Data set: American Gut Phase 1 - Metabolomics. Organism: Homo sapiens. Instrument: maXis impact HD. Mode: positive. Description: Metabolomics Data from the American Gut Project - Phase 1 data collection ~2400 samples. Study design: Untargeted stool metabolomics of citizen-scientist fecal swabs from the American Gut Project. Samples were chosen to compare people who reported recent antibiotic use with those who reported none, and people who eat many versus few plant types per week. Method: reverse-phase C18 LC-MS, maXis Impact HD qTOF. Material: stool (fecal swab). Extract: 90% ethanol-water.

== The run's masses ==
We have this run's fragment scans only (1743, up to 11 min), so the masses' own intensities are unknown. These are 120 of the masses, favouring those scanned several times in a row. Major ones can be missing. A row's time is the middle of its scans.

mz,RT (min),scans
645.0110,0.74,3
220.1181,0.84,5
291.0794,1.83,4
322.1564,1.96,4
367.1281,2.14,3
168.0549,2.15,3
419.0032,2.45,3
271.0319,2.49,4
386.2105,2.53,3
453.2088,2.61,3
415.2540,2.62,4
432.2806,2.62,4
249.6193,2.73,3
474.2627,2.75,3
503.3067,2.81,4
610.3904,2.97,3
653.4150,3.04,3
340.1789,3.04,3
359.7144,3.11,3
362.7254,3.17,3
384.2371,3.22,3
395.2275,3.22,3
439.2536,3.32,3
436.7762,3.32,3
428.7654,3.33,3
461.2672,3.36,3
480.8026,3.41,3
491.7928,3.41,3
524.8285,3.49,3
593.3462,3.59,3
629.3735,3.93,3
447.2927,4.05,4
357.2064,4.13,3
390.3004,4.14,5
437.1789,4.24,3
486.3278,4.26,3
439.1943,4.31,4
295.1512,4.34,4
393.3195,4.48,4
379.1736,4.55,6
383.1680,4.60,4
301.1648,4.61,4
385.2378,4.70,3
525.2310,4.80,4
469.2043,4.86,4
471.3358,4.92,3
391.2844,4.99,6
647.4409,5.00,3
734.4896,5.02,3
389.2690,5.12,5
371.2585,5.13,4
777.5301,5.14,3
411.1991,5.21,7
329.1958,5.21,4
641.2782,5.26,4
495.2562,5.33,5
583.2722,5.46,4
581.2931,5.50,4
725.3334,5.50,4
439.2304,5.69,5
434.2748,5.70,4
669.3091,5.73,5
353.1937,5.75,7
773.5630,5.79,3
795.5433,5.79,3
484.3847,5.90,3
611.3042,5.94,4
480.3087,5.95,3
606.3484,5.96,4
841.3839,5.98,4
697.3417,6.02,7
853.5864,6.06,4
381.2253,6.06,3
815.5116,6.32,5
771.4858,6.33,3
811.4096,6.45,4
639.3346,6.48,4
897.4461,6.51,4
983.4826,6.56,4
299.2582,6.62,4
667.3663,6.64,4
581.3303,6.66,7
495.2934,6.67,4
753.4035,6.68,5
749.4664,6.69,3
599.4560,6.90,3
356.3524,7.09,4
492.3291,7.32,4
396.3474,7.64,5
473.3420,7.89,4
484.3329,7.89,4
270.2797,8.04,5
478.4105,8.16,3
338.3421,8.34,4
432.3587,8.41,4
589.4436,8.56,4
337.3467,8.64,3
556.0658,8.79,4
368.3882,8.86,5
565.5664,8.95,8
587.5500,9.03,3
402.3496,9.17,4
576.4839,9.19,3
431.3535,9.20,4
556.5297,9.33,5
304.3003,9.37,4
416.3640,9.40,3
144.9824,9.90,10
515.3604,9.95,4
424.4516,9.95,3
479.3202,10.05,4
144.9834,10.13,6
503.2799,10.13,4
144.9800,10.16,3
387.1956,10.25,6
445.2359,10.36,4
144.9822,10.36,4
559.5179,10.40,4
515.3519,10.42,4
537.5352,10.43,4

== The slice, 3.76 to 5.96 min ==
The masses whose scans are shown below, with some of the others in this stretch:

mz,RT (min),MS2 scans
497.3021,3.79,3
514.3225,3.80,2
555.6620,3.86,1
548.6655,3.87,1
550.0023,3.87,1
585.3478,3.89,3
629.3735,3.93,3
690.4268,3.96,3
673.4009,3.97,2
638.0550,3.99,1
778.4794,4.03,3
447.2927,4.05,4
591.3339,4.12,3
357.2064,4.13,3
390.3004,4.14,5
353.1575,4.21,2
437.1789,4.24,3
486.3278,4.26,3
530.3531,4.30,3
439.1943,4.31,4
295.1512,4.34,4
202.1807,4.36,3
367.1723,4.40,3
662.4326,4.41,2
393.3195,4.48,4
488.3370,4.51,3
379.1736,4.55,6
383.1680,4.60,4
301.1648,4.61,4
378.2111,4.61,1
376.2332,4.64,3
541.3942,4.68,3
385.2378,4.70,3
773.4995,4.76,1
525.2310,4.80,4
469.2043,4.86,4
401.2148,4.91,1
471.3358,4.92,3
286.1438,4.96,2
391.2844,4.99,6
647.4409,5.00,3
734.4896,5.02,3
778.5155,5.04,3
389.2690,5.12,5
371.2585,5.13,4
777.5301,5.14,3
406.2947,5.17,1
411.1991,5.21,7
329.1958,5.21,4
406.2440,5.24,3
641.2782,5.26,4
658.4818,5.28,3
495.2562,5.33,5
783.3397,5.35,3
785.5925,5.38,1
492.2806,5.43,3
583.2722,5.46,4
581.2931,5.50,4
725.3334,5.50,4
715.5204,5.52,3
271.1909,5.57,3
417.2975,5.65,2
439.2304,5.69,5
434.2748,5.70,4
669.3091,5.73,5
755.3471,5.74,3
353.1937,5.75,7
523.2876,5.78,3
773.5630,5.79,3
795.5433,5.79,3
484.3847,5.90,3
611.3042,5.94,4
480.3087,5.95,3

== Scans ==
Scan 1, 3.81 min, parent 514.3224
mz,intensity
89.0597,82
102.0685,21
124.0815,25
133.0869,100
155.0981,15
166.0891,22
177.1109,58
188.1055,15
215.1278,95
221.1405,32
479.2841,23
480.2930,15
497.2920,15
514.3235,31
The ion is C23H48NO11+. Estimated probability 0.95.
Peak formulas, by exact mass:
- 514.3235 = C23H48NO11+ (precursor)
- 479.2841 = C23H43O10+ loss of H2O + NH3
- 221.1405 = C13H19NO2+•
- 215.1278 = C11H19O4+
- 89.0597 = C4H9O2+

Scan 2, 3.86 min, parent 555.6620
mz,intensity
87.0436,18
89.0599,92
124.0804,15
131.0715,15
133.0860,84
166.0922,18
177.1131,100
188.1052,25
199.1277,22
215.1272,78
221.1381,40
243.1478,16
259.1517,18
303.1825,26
Fragments with one fitting formula: 89.0599 C4H9O2+, 87.0436 C4H7O2+.

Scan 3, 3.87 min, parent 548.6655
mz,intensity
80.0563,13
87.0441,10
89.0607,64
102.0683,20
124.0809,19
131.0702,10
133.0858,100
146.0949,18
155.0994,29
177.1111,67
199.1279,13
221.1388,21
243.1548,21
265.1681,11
Fragments with one fitting formula: 89.0607 C4H9O2+, 87.0441 C4H7O2+.

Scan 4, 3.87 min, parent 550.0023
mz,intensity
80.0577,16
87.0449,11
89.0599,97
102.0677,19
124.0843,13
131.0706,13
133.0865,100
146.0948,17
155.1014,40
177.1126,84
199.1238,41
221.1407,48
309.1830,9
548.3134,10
Fragments with one fitting formula: 89.0599 C4H9O2+, 87.0449 C4H7O2+.

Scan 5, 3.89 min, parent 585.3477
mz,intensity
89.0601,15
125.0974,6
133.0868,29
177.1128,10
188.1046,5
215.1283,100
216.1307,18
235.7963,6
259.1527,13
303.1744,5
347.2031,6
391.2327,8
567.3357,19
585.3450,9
C27H53O13+; most likely C27H52O13 as [M+H]+. No structure assigned. Estimated probability 0.92.
Structure candidates for C27H52O13 [M+H]+, most likely first:
- O=C(O)CCCCCCCC(=O)OCCOCCOCCOCCOCCOCCOCCOCCOCCO (in silico): 17%
- O=C(CCCCCCCC(=O)OCCOCCOCCOCCOCCO)OCCOCCOCCOCCO (in silico): 4%
- not listed: 79%
Peak formulas, by exact mass:
- 585.3450 = C27H53O13+ (precursor)
- 567.3357 = C27H51O12+ loss of H2O
- 391.2327 = C19H35O8+
- 303.1744 = C22H23O+
- 215.1283 = C11H19O4+
- 177.1128 = C8H17O4+
- 89.0601 = C4H9O2+

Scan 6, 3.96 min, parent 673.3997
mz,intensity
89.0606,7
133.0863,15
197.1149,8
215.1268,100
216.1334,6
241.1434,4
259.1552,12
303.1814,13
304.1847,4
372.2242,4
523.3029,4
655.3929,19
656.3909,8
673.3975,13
C31H61O15+; most likely C31H60O15 as [M+H]+. No structure assigned. Estimated probability 0.95.
Structure candidates for C31H60O15 [M+H]+, most likely first:
- O=C(O)CCCCCCCC(=O)OCCOCCOCCOCCOCCOCCOCCOCCOCCOCCOCCO (in silico): 22%
- not listed: 78%
Peak formulas, by exact mass:
- 673.3975 = C31H61O15+ (precursor)
- 655.3929 = C31H59O14+ loss of H2O
- 303.1814 = C15H27O6+
- 259.1552 = C13H23O5+
- 215.1268 = C11H19O4+
- 89.0606 = C4H9O2+

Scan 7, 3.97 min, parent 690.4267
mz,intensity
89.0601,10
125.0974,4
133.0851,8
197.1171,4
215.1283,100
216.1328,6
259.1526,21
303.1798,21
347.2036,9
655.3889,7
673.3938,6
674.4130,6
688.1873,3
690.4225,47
Comes out with scan 6, and the two masses fit one molecule, C31H60O15, as [M+H]+ there and [M+NH4]+ here. That would make the ion C31H64NO15+.
Structure candidates for C31H60O15 [M+NH4]+, most likely first:
- O=C(O)CCCCCCCC(=O)OCCOCCOCCOCCOCCOCCOCCOCCOCCOCCOCCO (in silico): 19%
- not listed: 81%
Peak formulas, by exact mass:
- 690.4225 = C31H64NO15+ (precursor)
- 655.3889 = C31H59O14+ loss of H2O + NH3
- 303.1798 = C15H27O6+
- 215.1283 = C11H19O4+
- 197.1171 = C11H17O3+
- 89.0601 = C4H9O2+

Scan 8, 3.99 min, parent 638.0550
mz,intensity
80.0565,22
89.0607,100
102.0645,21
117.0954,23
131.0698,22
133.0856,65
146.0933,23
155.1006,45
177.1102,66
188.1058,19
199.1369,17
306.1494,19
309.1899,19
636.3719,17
Level 4: C18H17FN7O16P | [M+H]+.
Peak formulas, by exact mass:
- 146.0933 = C5H12N3O2+
- 131.0698 = C6H11O3+
- 89.0607 = C4H9O2+

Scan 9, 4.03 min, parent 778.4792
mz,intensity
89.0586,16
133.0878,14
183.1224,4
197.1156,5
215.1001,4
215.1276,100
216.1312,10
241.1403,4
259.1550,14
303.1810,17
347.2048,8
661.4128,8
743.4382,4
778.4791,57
C35H72NO17+; most likely C35H68O17 as [M+NH4]+. No structure assigned. Estimated probability 0.94.
Structure candidates for C35H68O17 [M+NH4]+, most likely first:
- O=C(O)CCCCCCCC(=O)OCCOCCOCCOCCOCCOCCOCCOCCOCCOCCOCCOCCOCCO (in silico): 20%
- not listed: 80%
Peak formulas, by exact mass:
- 778.4791 = C35H72NO17+ (precursor)
- 661.4128 = C34H61O12+
- 347.2048 = C17H31O7+
- 303.1810 = C15H27O6+
- 259.1550 = C13H23O5+
- 215.1276 = C11H19O4+

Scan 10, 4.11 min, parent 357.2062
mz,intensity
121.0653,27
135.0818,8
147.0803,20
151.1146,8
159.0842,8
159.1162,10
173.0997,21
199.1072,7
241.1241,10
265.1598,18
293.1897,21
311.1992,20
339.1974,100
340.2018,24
The ion is C22H29O4+. Estimated probability 1.00. Class: Steroids and steroid derivatives.
Peak formulas, by exact mass:
- 339.1974 = C22H27O3+ loss of H2O
- 311.1992 = C21H27O2+ loss of CH2O2
- 293.1897 = C21H25O+ loss of CH2O2 + H2O
- 265.1598 = C19H21O+ loss of C3H8O3
- 241.1241 = C16H17O2+
- 159.1162 = C12H15+
- 147.0803 = C10H11O+
- 121.0653 = C8H9O+

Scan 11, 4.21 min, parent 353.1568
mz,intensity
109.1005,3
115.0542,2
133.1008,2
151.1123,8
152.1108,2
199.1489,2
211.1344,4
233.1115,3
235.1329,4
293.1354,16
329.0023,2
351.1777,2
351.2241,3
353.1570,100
The ion is C16H26NaO7+. Estimated probability 0.94.
Peak formulas, by exact mass:
- 353.1570 = C16H26NaO7+ (precursor)
- 293.1354 = C14H22NaO5+ loss of C2H4O2
- 235.1329 = C14H19O3+
- 211.1344 = C12H19O3+
- 199.1489 = C15H19+
- 151.1123 = C10H15O+
- 115.0542 = C9H7+
- 109.1005 = C8H13+

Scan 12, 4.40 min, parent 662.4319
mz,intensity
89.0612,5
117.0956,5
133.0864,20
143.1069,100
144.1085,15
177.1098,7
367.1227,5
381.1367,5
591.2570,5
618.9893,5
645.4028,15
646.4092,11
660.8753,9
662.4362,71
The ion is C30H64NO14+. Estimated probability 0.93.
Peak formulas, by exact mass:
- 662.4362 = C30H64NO14+ (precursor)
- 645.4028 = C30H61O14+ loss of NH3
- 143.1069 = C8H15O2+

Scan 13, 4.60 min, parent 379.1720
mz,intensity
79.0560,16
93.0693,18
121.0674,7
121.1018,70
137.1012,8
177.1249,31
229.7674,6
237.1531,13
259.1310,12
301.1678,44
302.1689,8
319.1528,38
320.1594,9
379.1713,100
C18H28NaO7+; most likely C18H28O7 as [M+Na]+. No structure assigned. Estimated probability 0.94. Class: Carboxylic acids and derivatives.
Peak formulas, by exact mass:
- 379.1713 = C18H28NaO7+ (precursor)
- 320.1594 = C16H25NaO5+•
- 319.1528 = C16H24NaO5+ loss of C2H4O2
- 259.1310 = C14H20NaO3+
- 177.1249 = C10H18NaO+
- 121.1018 = C9H13+
- 93.0693 = C7H9+

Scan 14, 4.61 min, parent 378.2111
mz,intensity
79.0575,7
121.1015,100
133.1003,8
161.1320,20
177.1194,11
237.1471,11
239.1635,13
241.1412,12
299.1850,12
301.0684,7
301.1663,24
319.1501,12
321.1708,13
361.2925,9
C17H32NO8+; most likely C17H28O8 as [M+NH4]+. No structure assigned. Estimated probability 0.93. Class: Carboxylic acids and derivatives.
Structure candidates for C17H28O8 [M+NH4]+, most likely first:
- [5-acetyloxy-3,3-bis(2-acetyloxyethyl)pentyl] acetate, CC(=O)OCCC(CCOC(C)=O)(CCOC(C)=O)CCOC(C)=O: 14%
- 4,6,8-triacetyloxynonan-2-yl acetate, CC(=O)OC(C)CC(CC(CC(C)OC(C)=O)OC(C)=O)OC(C)=O: 11%
- [(2R,3R,4R,5S)-3,4,5-triacetyloxynonan-2-yl] acetate, CCCCC(OC(C)=O)C(OC(C)=O)C(OC(C)=O)C(C)OC(C)=O: 6%
- CC(=O)OCC(CCCCCC(COC(C)=O)OC(C)=O)OC(C)=O (in silico): 3%
- not listed: 66%
Peak formulas, by exact mass:
- 301.1663 = C15H25O6+ loss of C2H7NO2
- 299.1850 = C16H27O5+ loss of CH5NO3
- 239.1635 = C14H23O3+
- 161.1320 = C12H17+
- 121.1015 = C9H13+

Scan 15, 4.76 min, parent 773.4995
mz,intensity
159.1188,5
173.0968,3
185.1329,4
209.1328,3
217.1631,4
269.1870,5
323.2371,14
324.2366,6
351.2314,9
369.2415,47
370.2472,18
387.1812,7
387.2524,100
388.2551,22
The ion is C48H69O8+. Estimated probability 0.93. Class: Steroids and steroid derivatives.
Peak formulas, by exact mass:
- 387.2524 = C24H35O4+
- 387.1812 = C22H27O6+
- 369.2415 = C24H33O3+
- 351.2314 = C24H31O2+
- 323.2371 = C23H31O+

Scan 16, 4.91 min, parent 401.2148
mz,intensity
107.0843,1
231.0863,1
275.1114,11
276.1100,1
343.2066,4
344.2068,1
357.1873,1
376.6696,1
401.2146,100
C18H34NaO8+; most likely C18H34O8 as [M+Na]+. No structure assigned. Estimated probability 0.98. Class: Carboxylic acids and derivatives.
Structure candidates for C18H34O8 [M+Na]+, most likely first:
- CCCCCCCC(=O)OCCOCCOCCOCCOCC(=O)O: 48%
- CCCCC(CC)C(=O)OCCOCCOCCOCCOCC(=O)O: 25%
- not listed: 27%
Peak formulas, by exact mass:
- 401.2146 = C18H34NaO8+ (precursor)
- 357.1873 = C16H30NaO7+ loss of C2H4O
- 231.0863 = C10H15O6+

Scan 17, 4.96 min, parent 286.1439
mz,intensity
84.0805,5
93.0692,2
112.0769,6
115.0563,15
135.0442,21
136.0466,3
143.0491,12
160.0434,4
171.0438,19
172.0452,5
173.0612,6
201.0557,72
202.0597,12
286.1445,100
Level 3: C17H19NO3 | [M+H]+ | Piperine or isomer | O=C(C=CC=Cc1ccc2c(c1)OCO2)N1CCCCC1. (Alkaloids and derivatives).
Peak formulas, by exact mass:
- 286.1445 = C17H20NO3+ (precursor)
- 201.0557 = C12H9O3+ loss of C5H11N
- 171.0438 = C11H7O2+
- 143.0491 = C10H7O+
- 135.0442 = C8H7O2+
- 84.0805 = C5H10N+

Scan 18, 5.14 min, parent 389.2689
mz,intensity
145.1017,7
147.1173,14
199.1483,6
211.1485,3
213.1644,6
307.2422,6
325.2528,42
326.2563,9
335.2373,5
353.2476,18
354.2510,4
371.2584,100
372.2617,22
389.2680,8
The ion is C24H37O4+. Estimated probability 1.00. Class: Steroids and steroid derivatives.
Peak formulas, by exact mass:
- 389.2680 = C24H37O4+ (precursor)
- 371.2584 = C24H35O3+ loss of H2O
- 353.2476 = C24H33O2+ loss of 2 H2O
- 335.2373 = C24H31O+ loss of 3 H2O
- 325.2528 = C23H33O+ loss of CH2O2 + H2O
- 307.2422 = C23H31+
- 213.1644 = C16H21+
- 199.1483 = C15H19+
- 147.1173 = C11H15+
- 145.1017 = C11H13+

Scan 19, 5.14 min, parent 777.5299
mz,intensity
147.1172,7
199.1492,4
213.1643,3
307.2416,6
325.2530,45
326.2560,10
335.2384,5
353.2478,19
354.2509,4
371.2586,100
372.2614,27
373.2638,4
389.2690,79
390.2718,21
The ion is C48H73O8+. Estimated probability 1.00. Class: Steroids and steroid derivatives.
Peak formulas, by exact mass:
- 389.2690 = C24H37O4+
- 371.2586 = C24H35O3+
- 353.2478 = C24H33O2+
- 335.2384 = C24H31O+
- 325.2530 = C23H33O+
- 307.2416 = C23H31+
- 147.1172 = C11H15+

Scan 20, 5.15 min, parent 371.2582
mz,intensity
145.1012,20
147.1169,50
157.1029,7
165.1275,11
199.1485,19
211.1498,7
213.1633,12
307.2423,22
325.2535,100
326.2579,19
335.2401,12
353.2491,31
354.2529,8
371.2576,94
The ion is C24H35O3+. Estimated probability 1.00. Class: Steroids and steroid derivatives. May be an in-source fragment.
Peak formulas, by exact mass:
- 371.2576 = C24H35O3+ (precursor)
- 353.2491 = C24H33O2+ loss of H2O
- 325.2535 = C23H33O+ loss of CH2O2
- 307.2423 = C23H31+ loss of CH2O2 + H2O
- 213.1633 = C16H21+
- 199.1485 = C15H19+
- 165.1275 = C11H17O+
- 147.1169 = C11H15+
- 145.1012 = C11H13+

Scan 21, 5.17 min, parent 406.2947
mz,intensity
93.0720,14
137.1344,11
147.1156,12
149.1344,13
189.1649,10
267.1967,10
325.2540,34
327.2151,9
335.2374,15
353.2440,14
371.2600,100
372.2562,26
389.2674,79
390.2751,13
The ion is C24H40NO4+. Estimated probability 1.00. Class: Steroids and steroid derivatives.
Peak formulas, by exact mass:
- 390.2751 = C24H38O4+•
- 389.2674 = C24H37O4+ loss of NH3
- 372.2562 = C23H34NO3+
- 371.2600 = C24H35O3+ loss of H2O + NH3
- 335.2374 = C24H31O+
- 325.2540 = C23H33O+
- 267.1967 = C16H27O3+
- 189.1649 = C14H21+

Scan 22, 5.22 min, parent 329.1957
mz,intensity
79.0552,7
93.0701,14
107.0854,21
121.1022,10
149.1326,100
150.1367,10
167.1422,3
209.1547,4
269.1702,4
C17H29O6+; most likely C17H28O6 as [M+H]+. No structure assigned. Estimated probability 0.90. Class: Carboxylic acids and derivatives.
Peak formulas, by exact mass:
- 209.1547 = C13H21O2+
- 149.1326 = C11H17+
- 121.1022 = C9H13+
- 107.0854 = C8H11+
- 93.0701 = C7H9+
- 79.0552 = C6H7+

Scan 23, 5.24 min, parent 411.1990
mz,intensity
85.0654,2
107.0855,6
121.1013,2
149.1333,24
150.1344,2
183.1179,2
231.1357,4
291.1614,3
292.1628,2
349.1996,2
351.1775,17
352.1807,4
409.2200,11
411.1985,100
C19H32NaO8+; most likely C19H32O8 as [M+Na]+. No structure assigned. Estimated probability 0.94. Class: Carboxylic acids and derivatives.
Peak formulas, by exact mass:
- 411.1985 = C19H32NaO8+ (precursor)
- 351.1775 = C17H28NaO6+ loss of C2H4O2
- 349.1996 = C18H30NaO5+ loss of CH2O3
- 231.1357 = C13H20NaO2+
- 183.1179 = C14H15+
- 149.1333 = C11H17+
- 121.1013 = C9H13+
- 107.0855 = C8H11+
- 85.0654 = C5H9O+

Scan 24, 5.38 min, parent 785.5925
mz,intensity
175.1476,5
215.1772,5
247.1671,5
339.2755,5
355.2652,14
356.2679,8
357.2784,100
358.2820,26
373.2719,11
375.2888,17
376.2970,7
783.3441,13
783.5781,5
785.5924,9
The ion is C48H81O8+. Estimated probability 1.00. Class: Steroids and steroid derivatives.
Peak formulas, by exact mass:
- 785.5924 = C48H81O8+ (precursor)
- 375.2888 = C24H39O3+
- 373.2719 = C24H37O3+
- 357.2784 = C24H37O2+
- 355.2652 = C24H35O2+
- 175.1476 = C13H19+

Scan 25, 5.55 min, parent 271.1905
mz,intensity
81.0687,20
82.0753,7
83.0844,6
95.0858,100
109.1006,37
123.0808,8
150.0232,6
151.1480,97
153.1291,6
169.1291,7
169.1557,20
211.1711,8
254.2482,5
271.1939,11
C15H27O4+; most likely C15H26O4 as [M+H]+. No structure assigned. Estimated probability 0.91.
Structure candidates for C15H26O4 [M+H]+, most likely first:
- [(Z)-2-acetyloxyundec-5-enyl] acetate, CCCCCC=CCCC(COC(C)=O)OC(C)=O: 8%
- CC(=O)OCCC1C(C)(C)CCCC1(C)OC(C)=O: 4%
- CCCCCC=CCC(CCOC(C)=O)OC(C)=O (in silico): 3%
- not listed: 85%
Peak formulas, by exact mass:
- 271.1939 = C15H27O4+ (precursor)
- 151.1480 = C11H19+
- 123.0808 = C8H11O+
- 109.1006 = C8H13+
- 95.0858 = C7H11+

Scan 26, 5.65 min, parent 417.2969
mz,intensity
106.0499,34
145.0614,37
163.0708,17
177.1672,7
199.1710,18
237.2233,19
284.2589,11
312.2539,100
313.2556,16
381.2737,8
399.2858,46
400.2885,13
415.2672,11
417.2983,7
C21H41N2O6+; most likely C21H40N2O6 as [M+H]+. No structure assigned. Estimated probability 0.96. Class: Carboxylic acids and derivatives.
Structure candidates for C21H40N2O6 [M+H]+, most likely first:
- CCCCCCCCCCCCCC(O)CC(=O)NCC(=O)NC(CO)C(=O)O (in silico): 20%
- CC(C)CCCCCCCCCCC(O)CC(=O)NCC(=O)NC(CO)C(=O)O (in silico): 4%
- not listed: 76%
Peak formulas, by exact mass:
- 417.2983 = C21H41N2O6+ (precursor)
- 399.2858 = C21H39N2O5+ loss of H2O
- 381.2737 = C21H37N2O4+ loss of 2 H2O
- 312.2539 = C18H34NO3+
- 284.2589 = C17H34NO2+
- 163.0708 = C5H11N2O4+
- 145.0614 = C5H9N2O3+
- 106.0499 = C3H8NO3+

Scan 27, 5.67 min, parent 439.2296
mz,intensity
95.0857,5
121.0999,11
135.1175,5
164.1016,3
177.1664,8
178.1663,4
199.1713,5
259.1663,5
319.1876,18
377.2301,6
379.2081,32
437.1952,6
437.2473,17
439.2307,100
C21H36NaO8+; most likely C21H36O8 as [M+Na]+. No structure assigned. Estimated probability 0.94. Class: Carboxylic acids and derivatives.
Peak formulas, by exact mass:
- 439.2307 = C21H36NaO8+ (precursor)
- 379.2081 = C19H32NaO6+ loss of C2H4O2
- 377.2301 = C20H34NaO5+ loss of CH2O3
- 319.1876 = C17H28NaO4+
- 259.1663 = C15H24NaO2+
- 135.1175 = C10H15+
- 95.0857 = C7H11+

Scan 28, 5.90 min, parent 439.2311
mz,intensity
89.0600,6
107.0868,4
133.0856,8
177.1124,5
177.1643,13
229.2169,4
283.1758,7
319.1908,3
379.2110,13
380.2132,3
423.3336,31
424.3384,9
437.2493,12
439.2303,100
C21H36NaO8+; most likely C21H36O8 as [M+Na]+. No structure assigned.

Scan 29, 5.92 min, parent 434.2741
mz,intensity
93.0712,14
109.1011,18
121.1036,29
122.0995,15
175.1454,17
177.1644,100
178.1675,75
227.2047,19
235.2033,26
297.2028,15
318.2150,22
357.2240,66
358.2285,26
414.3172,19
This mass peaks at the same time as that of scan 27, and the two masses fit one molecule, C21H36O8, as [M+Na]+ there and [M+NH4]+ here. That would make the ion C21H40NO8+.

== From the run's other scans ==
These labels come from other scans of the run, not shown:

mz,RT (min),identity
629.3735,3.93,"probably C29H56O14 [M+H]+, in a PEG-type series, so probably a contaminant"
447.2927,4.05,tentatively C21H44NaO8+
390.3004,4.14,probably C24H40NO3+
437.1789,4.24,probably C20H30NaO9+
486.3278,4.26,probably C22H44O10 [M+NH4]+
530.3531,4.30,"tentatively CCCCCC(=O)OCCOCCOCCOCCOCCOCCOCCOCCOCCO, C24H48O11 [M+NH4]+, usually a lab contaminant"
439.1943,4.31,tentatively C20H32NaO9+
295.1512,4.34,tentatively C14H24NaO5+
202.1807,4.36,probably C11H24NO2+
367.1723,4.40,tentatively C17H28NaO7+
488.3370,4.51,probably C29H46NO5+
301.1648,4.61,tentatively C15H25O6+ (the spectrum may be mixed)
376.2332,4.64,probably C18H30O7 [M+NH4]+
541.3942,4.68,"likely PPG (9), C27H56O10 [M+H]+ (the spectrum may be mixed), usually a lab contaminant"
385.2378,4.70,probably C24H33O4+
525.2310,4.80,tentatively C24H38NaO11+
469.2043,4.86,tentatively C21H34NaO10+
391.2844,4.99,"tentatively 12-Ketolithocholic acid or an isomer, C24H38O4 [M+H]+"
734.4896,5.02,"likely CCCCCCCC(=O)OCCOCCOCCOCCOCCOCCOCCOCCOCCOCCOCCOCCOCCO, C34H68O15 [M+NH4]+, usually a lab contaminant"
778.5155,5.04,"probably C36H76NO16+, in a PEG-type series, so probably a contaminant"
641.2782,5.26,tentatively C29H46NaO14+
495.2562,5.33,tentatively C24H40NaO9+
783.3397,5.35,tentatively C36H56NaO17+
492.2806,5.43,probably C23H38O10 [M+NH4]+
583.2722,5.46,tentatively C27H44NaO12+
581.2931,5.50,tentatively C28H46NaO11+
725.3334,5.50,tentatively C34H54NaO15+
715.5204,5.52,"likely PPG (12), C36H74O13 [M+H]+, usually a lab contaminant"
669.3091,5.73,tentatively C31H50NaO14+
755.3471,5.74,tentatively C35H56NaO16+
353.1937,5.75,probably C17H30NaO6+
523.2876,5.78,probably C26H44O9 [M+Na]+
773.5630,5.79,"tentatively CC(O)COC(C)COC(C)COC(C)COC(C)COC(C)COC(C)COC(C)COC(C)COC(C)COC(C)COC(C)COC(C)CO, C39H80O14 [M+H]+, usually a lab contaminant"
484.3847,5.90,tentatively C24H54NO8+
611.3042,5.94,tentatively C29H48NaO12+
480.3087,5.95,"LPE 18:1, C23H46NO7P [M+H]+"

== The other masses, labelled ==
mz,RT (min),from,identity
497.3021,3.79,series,"probably an ethoxylated polymer, one of a series with steps of C2H4O"
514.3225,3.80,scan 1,C23H48NO11+
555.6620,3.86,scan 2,unknown
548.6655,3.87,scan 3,unknown
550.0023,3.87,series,"probably an ethoxylated polymer, one of a series with steps of C2H4O"
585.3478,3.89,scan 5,"probably C27H52O13 [M+H]+, in a PEG-type series, so probably a contaminant"
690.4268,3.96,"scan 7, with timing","probably [M+NH4]+ of the molecule that gives 673.4009 (C31H60O15), in a PEG-type series, so probably a contaminant"
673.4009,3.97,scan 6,"probably C31H60O15 [M+H]+, in a PEG-type series, so probably a contaminant"
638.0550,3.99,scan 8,probably C18H17FN7O16P [M+H]+
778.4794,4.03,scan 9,"probably C35H68O17 [M+NH4]+, in a PEG-type series, so probably a contaminant"
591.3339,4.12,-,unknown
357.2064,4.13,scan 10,C22H29O4+
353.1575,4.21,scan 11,C16H26NaO7+
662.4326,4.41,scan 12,C30H64NO14+
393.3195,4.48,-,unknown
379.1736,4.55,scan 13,probably C18H28O7 [M+Na]+
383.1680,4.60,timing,probably [M+Na]+ of the molecule that gives 378.2111 (C17H28O8)
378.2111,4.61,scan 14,probably C17H28O8 [M+NH4]+
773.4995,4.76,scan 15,C48H69O8+
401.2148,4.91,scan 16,probably C18H34O8 [M+Na]+
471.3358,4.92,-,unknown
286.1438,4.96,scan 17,"tentatively Piperine or an isomer, C17H19NO3 [M+H]+"
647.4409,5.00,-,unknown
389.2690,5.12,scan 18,C24H37O4+
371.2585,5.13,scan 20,C24H35O3+
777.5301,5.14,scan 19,C48H73O8+
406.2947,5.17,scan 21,C24H40NO4+
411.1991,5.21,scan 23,probably C19H32O8 [M+Na]+
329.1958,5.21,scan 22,probably C17H28O6 [M+H]+
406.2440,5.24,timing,probably [M+NH4]+ of the molecule that gives 411.1991 (C19H32O8)
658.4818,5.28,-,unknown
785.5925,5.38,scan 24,C48H81O8+
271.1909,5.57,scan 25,probably C15H26O4 [M+H]+
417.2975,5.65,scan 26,probably C21H40N2O6 [M+H]+
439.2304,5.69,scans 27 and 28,probably C21H36O8 [M+Na]+
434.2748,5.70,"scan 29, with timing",probably [M+NH4]+ of the molecule that gives 439.2304 (C21H36O8)
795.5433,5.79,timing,"probably [M+Na]+ of the molecule that gives 773.5630 (C39H80O14), usually a lab contaminant"

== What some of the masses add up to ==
- At 3.97 min, 2 masses probably come from one molecule, C31H60O15, in a PEG-type series, so probably a contaminant: 673.4009 [M+H]+ and 690.4268 [M+NH4]+.
- At 4.61 min, 2 masses probably come from one molecule, C17H28O8: 378.2111 [M+NH4]+ and 383.1680 [M+Na]+.
- At 5.21 min, 2 masses probably come from one molecule, C19H32O8: 411.1991 [M+Na]+ and 406.2440 [M+NH4]+.
- At 5.69 min, 2 masses probably come from one molecule, C21H36O8: 439.2304 [M+Na]+ and 434.2748 [M+NH4]+.
- At 5.79 min, 2 masses probably come from one molecule, tentatively CC(O)COC(C)COC(C)COC(C)COC(C)COC(C)COC(C)COC(C)COC(C)COC(C)COC(C)COC(C)COC(C)CO (C39H80O14), usually a lab contaminant: 773.5630 [M+H]+ and 795.5433 [M+Na]+.